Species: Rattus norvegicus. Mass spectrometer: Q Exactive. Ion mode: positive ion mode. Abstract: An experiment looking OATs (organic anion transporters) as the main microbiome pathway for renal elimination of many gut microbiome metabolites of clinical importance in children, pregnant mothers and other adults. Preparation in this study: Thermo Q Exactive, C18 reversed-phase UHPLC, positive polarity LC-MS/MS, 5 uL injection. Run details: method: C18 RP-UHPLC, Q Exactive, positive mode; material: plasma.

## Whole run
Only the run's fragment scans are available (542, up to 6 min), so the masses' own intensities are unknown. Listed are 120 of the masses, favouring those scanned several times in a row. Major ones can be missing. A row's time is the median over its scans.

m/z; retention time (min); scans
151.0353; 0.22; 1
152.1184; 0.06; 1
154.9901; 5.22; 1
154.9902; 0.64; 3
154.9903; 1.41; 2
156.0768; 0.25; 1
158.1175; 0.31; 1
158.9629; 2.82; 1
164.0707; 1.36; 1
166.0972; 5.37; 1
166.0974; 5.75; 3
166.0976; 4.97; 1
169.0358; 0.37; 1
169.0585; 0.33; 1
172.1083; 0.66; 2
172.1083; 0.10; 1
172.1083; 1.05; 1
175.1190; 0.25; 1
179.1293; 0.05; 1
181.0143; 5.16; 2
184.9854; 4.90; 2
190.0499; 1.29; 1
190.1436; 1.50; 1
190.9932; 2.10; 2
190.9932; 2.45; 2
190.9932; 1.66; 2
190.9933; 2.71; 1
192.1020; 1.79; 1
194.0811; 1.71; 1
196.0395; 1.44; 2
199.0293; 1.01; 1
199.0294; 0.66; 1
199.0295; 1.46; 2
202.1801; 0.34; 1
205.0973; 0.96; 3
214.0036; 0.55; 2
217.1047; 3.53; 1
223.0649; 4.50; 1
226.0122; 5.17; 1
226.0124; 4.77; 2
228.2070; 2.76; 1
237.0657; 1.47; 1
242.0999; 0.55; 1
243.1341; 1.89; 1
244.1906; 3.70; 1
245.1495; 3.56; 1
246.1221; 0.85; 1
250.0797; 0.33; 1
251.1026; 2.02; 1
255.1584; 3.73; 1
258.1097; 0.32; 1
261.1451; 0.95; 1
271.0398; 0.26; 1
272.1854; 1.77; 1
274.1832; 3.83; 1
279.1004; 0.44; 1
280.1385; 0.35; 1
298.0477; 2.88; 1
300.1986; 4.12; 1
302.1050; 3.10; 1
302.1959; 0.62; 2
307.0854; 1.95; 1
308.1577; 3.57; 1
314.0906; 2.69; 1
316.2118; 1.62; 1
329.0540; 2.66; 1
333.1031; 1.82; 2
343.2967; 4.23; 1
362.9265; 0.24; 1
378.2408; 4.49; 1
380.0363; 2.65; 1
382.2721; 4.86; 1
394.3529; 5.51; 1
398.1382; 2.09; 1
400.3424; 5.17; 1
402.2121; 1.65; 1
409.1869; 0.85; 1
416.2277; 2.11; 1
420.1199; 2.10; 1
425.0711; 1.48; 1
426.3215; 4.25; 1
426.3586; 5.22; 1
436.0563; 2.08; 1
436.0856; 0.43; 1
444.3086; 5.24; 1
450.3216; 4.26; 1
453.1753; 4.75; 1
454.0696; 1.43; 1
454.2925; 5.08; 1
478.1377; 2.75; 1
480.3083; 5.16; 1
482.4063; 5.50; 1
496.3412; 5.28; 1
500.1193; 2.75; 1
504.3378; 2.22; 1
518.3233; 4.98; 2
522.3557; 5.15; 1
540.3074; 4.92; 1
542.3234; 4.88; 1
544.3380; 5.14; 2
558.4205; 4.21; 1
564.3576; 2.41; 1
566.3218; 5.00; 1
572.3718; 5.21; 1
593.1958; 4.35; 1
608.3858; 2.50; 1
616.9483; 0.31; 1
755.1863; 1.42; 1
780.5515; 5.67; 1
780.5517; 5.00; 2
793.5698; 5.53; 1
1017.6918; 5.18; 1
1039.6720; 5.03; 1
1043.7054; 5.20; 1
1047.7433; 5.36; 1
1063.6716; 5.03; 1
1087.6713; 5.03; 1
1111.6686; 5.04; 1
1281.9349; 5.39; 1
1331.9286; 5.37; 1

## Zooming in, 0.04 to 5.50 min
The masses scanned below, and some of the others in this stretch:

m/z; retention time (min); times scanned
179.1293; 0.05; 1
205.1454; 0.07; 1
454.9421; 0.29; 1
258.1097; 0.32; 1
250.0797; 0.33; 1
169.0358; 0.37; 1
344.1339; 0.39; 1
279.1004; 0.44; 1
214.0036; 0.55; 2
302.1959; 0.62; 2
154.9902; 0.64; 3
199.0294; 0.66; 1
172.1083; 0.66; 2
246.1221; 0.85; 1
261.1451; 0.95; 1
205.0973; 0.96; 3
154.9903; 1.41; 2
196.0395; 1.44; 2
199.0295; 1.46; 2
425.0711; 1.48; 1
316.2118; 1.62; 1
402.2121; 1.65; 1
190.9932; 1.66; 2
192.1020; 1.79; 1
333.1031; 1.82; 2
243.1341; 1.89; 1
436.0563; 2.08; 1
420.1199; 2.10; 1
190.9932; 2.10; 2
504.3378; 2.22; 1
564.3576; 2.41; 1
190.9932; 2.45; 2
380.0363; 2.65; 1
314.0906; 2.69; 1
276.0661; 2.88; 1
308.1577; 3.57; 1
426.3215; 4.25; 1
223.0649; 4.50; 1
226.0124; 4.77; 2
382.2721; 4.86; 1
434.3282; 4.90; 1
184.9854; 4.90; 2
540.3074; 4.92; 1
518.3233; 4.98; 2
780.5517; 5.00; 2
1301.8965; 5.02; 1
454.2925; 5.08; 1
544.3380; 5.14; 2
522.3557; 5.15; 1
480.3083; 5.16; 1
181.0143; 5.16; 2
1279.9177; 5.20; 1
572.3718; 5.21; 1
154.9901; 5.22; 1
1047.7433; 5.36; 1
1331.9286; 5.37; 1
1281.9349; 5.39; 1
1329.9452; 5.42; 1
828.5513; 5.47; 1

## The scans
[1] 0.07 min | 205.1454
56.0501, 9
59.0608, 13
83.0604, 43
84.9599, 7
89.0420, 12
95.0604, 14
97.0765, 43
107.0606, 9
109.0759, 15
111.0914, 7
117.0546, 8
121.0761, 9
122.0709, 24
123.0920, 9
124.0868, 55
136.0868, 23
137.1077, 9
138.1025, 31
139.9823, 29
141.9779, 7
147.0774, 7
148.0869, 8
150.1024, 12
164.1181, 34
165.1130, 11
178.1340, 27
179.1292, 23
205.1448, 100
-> Ion formula probably C11H17N4+. (p = 0.81).
Fragment ions: 56.0501 C3H6N+; 59.0608 C2H7N2+; 83.0604 C4H7N2+; 95.0604 C5H7N2+; 97.0765 C5H9N2+; 107.0606 C6H7N2+ (loss of C5H10N2); 109.0759 C6H9N2+ (loss of C5H8N2); 111.0914 C6H11N2+ (loss of C5H6N2); 121.0761 C7H9N2+ (loss of C4H8N2); 122.0709 C6H8N3+ (loss of C5H9N); 123.0920 C7H11N2+ (loss of C4H6N2); 124.0868 C6H10N3+ (loss of C5H7N); 136.0868 C7H10N3+ (loss of C4H7N); 137.1077 C8H13N2+ (loss of C3H4N2); 138.1025 C7H12N3+ (loss of C4H5N); 148.0869 C8H10N3+ (loss of C3H7N); 150.1024 C8H12N3+ (loss of C3H5N); 164.1181 C9H14N3+ (loss of C2H3N); 165.1130 C8H13N4+ (loss of C3H4); 178.1340 C10H16N3+ (loss of HCN); 179.1292 C9H15N4+ (loss of C2H2); 205.1448 precursor

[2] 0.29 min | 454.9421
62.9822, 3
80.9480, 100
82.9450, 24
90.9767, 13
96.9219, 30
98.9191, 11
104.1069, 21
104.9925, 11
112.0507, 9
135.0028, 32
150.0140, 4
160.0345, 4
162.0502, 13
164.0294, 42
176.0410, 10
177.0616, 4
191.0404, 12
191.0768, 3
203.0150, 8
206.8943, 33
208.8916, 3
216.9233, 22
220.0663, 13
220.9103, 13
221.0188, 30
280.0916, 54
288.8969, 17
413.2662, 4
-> Fragments with one fitting formula: 112.0507 C4H6N3O+, 104.1069 C5H14NO+. Formula: undetermined. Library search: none.

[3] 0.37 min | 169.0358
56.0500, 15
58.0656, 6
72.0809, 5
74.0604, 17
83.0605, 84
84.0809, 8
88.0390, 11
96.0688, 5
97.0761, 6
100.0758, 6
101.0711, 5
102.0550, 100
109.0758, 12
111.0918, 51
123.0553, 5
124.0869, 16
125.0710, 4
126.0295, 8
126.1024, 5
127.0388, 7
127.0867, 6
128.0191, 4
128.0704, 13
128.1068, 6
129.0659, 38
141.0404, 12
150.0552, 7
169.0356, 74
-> Ion formula probably C5H5N4O3+. This scan alone may not settle the call. Much of the strong signal is not assigned to this ion.

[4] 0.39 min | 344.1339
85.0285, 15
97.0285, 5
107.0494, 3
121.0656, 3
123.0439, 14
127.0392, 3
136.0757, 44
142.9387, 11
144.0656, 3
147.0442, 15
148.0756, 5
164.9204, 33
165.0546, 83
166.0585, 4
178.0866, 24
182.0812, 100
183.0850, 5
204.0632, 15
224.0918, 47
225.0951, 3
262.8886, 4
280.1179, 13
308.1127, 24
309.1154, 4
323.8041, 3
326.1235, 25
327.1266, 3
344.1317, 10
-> Tentatively O=C(O)C(Cc1ccc(O)cc1)NC1OC(CO)C(O)C(O)C1O or a related isomer (C15H21NO8, [M+H]+). (p = 0.51). Likely class: Carboxylic acids and derivatives.
Fragment ions: 85.0285 C4H5O2+; 97.0285 C5H5O2+; 123.0439 C7H7O2+; 136.0757 C8H10NO+; 147.0442 C9H7O2+; 148.0756 C9H10NO+; 165.0546 C9H9O3+; 178.0866 C10H12NO2+; 182.0812 C9H12NO3+; 224.0918 C11H14NO4+; 280.1179 C14H18NO5+ (loss of CH2O2 + H2O); 308.1127 C15H18NO6+ (loss of 2 H2O); 326.1235 C15H20NO7+ (loss of H2O); 344.1317 precursor
Structure candidates for C15H21NO8 [M+H]+, most likely first: O=C(O)C(Cc1ccc(O)cc1)NC1OC(CO)C(O)C(O)C1O (0.38); O=C(O)C(Cc1ccc(O)cc1)NC1(CO)OC(CO)C(O)C1O (0.05); N-Fructosyl tyrosine, O=C(O)C(Cc1ccc(O)cc1)NCC1(O)OC(CO)C(O)C1O (0.04); NC(Cc1ccc(O)cc1)C(=O)OCC1OC(O)C(O)C(O)C1O (0.04); none of these (0.49)

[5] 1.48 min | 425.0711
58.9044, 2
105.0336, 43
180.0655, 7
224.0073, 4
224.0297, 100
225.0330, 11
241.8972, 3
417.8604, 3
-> Candidate ion formulas, none certain: C12H18N4O11P+, score 0.20. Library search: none.

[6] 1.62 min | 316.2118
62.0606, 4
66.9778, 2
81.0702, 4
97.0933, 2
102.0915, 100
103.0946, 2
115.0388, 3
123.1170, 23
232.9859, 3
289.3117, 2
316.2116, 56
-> Likely formula C16H29NO5 ([M+H]+, ion C16H30NO5+). (p = 0.90).
Fragment ions: 102.0915 C5H12NO+; 123.1170 C9H15+; 316.2116 precursor
Structure candidates for C16H29NO5 [M+H]+, most likely first: COC(=O)CCC(=O)OCCN1C(C)(C)CC(O)CC1(C)C (0.11); CC1(C)CC(OC(=O)CCCC(=O)O)CC(C)(C)N1CCO (in silico) (0.03); COC(=O)CCC(=O)OC1CC(C)(C)N(CCO)C(C)(C)C1 (in silico) (0.03); none of these (0.83)

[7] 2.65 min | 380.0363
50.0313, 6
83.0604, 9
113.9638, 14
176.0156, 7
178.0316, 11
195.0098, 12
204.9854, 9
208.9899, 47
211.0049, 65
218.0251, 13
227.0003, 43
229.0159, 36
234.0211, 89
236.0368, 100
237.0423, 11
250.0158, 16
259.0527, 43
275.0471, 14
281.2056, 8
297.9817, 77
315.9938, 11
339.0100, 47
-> Reads as iron adduct ion (FeC16H20O5S+). (p = 0.75)

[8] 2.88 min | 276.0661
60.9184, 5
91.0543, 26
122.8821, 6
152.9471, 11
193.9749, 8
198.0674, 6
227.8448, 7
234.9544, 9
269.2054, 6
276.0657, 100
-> The ion is C12H15NNaO3S+. This ion alone may not settle the call.

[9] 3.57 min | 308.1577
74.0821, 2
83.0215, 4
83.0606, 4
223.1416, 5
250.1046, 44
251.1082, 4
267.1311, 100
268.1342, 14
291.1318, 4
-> Candidate ion formulas, none certain: C13H23N3NaO4+, score 0.28. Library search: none.

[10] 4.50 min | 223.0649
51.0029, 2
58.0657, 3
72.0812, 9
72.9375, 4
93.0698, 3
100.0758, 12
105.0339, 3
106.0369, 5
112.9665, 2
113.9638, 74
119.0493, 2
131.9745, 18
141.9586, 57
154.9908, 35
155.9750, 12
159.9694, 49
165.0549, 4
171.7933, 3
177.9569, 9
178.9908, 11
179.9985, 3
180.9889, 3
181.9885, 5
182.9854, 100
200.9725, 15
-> Formula: undetermined. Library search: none.

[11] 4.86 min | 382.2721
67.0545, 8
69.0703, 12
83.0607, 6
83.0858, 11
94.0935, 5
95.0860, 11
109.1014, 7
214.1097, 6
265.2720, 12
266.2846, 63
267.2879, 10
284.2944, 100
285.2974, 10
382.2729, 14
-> Likely the lipid SPBP 18:0;O2 (C18H40NO5P, [M+H]+). (p = 0.76).
Fragment ions: 67.0545 C5H7+; 69.0703 C5H9+; 83.0858 C6H11+; 95.0860 C7H11+; 109.1014 C8H13+; 284.2944 C18H38NO+ (loss of H3PO4); 382.2729 precursor

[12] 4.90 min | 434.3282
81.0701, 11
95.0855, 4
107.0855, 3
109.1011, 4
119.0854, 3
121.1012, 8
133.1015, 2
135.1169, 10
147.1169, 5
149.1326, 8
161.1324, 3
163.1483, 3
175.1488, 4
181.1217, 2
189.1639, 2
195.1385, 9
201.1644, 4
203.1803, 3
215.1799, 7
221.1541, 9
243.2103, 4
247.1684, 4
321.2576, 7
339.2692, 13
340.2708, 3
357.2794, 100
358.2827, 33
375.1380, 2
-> Ion formula probably C26H44NO4+. (p = 0.53).
Fragment ions: 81.0701 C6H9+; 109.1011 C8H13+; 121.1012 C9H13+; 135.1169 C10H15+; 147.1169 C11H15+; 149.1326 C11H17+; 195.1385 C12H19O2+; 215.1799 C16H23+; 221.1541 C14H21O2+; 321.2576 C24H33+; 339.2692 C24H35O+; 357.2794 C24H37O2+ (loss of C2H7NO2)

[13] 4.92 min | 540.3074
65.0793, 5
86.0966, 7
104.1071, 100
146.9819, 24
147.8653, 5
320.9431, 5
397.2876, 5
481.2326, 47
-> Likely formula C26H48NO7P ([M+Na]+, ion C26H48NNaO7P+). This scan alone may not settle the call. (p = 0.86).
Fragment ions: 86.0966 C5H12N+; 104.1071 C5H14NO+; 146.9819 C2H5NaO4P+; 397.2876 C23H42O3P+; 481.2326 C23H39NaO7P+ (loss of C3H9N)

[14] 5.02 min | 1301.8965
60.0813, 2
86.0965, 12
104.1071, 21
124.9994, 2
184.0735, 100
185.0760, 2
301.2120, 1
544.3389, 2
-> Fragments with one fitting formula: 104.1071 C5H14NO+, 86.0965 C5H12N+. Formula: undetermined. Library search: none.

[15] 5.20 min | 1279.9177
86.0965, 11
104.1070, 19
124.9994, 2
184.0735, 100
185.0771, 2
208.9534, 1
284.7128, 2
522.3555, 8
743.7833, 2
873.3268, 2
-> Fragments with one fitting formula: 104.1070 C5H14NO+, 86.0965 C5H12N+. Formula: undetermined. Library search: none.

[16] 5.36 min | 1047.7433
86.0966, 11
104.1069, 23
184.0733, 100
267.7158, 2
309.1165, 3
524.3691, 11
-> Fragments with one fitting formula: 104.1069 C5H14NO+, 86.0966 C5H12N+. Formula: undetermined. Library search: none.

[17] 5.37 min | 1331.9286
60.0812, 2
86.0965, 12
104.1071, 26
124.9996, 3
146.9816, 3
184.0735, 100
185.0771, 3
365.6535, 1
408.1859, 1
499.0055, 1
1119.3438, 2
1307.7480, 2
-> Fragments with one fitting formula: 104.1071 C5H14NO+, 86.0965 C5H12N+. Formula: undetermined. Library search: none.

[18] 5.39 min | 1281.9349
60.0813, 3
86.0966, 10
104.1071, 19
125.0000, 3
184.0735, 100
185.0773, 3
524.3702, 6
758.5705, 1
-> Fragments with one fitting formula: 104.1071 C5H14NO+, 86.0966 C5H12N+. Formula: undetermined. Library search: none.

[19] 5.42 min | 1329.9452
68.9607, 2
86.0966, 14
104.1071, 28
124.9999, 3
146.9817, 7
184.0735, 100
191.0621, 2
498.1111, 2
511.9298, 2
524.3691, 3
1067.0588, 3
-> Fragments with one fitting formula: 104.1071 C5H14NO+, 86.0966 C5H12N+. Formula: undetermined. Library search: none.

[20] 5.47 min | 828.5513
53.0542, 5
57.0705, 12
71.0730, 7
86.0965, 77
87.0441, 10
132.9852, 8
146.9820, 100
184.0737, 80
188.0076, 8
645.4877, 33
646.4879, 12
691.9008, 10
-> Likely the lipid PC 38:6 (C46H80NO8P, [M+Na]+). (p = 0.87).
Fragment ions: 57.0705 C4H9+; 86.0965 C5H12N+; 87.0441 C4H7O2+; 146.9820 C2H5NaO4P+; 188.0076 C4H8NNaO4P+

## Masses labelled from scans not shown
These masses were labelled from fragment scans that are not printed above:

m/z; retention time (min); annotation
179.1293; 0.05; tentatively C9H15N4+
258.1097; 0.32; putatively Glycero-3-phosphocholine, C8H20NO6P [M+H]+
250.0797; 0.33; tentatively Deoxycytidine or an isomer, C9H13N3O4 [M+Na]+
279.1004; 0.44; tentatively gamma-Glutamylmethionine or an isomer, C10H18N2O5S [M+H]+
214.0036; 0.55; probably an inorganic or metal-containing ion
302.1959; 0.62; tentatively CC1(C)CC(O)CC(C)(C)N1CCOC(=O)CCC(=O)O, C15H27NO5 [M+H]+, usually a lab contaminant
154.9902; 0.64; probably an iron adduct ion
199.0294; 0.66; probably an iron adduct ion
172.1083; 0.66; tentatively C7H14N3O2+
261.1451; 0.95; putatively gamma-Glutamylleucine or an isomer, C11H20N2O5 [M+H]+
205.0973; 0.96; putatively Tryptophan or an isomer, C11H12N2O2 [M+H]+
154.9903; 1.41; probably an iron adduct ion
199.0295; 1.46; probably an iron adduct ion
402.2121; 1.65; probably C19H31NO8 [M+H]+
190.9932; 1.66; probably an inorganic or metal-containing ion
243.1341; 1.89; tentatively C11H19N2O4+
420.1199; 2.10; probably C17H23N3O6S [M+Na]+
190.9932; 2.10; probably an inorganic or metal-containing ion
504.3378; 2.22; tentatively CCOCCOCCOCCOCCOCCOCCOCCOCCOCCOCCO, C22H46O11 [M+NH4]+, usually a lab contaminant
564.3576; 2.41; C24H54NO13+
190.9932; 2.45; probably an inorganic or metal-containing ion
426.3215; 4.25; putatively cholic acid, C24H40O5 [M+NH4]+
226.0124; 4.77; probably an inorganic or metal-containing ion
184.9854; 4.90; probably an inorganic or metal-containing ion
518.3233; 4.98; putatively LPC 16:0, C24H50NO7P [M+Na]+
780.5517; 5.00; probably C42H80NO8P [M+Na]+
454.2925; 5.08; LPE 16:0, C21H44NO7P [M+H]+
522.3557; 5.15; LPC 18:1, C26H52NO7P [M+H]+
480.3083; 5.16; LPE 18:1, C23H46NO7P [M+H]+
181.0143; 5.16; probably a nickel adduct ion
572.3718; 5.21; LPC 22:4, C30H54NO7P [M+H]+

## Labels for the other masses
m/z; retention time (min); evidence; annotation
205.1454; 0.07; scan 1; tentatively C11H17N4+
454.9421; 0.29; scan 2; unassigned
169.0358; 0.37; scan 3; tentatively C5H5N4O3+ (the spectrum may be mixed)
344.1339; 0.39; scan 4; tentatively O=C(O)C(Cc1ccc(O)cc1)NC1OC(CO)C(O)C(O)C1O or an isomer, C15H21NO8 [M+H]+
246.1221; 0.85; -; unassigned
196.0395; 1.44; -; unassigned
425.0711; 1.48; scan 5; unassigned
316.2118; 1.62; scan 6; probably C16H29NO5 [M+H]+
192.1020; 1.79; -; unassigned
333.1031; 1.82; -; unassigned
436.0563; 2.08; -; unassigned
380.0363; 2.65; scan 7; probably an iron adduct ion
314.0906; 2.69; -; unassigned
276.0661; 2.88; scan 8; probably C12H15NNaO3S+
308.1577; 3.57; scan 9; unassigned
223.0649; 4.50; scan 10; unassigned
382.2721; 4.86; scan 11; likely SPBP 18:0;O2, C18H40NO5P [M+H]+
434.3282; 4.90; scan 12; tentatively C26H44NO4+
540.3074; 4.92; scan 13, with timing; probably C26H48NO7P [M+Na]+, though it may just be [M+2Na-H]+ of the molecule that gives 518.3233 (putatively LPC 16:0)
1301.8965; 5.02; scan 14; unassigned
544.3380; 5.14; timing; probably [M+Na]+ of the molecule that gives 522.3557 (LPC 18:1)
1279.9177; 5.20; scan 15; unassigned
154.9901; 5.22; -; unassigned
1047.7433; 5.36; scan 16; unassigned
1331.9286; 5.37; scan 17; unassigned
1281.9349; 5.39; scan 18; unassigned
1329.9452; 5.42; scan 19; unassigned
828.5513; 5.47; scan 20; likely PC 38:6, C46H80NO8P [M+Na]+

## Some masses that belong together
- At 5.15 min, 2 masses probably come from one molecule, LPC 18:1 (C26H52NO7P): 522.3557 [M+H]+ and 544.3380 [M+Na]+.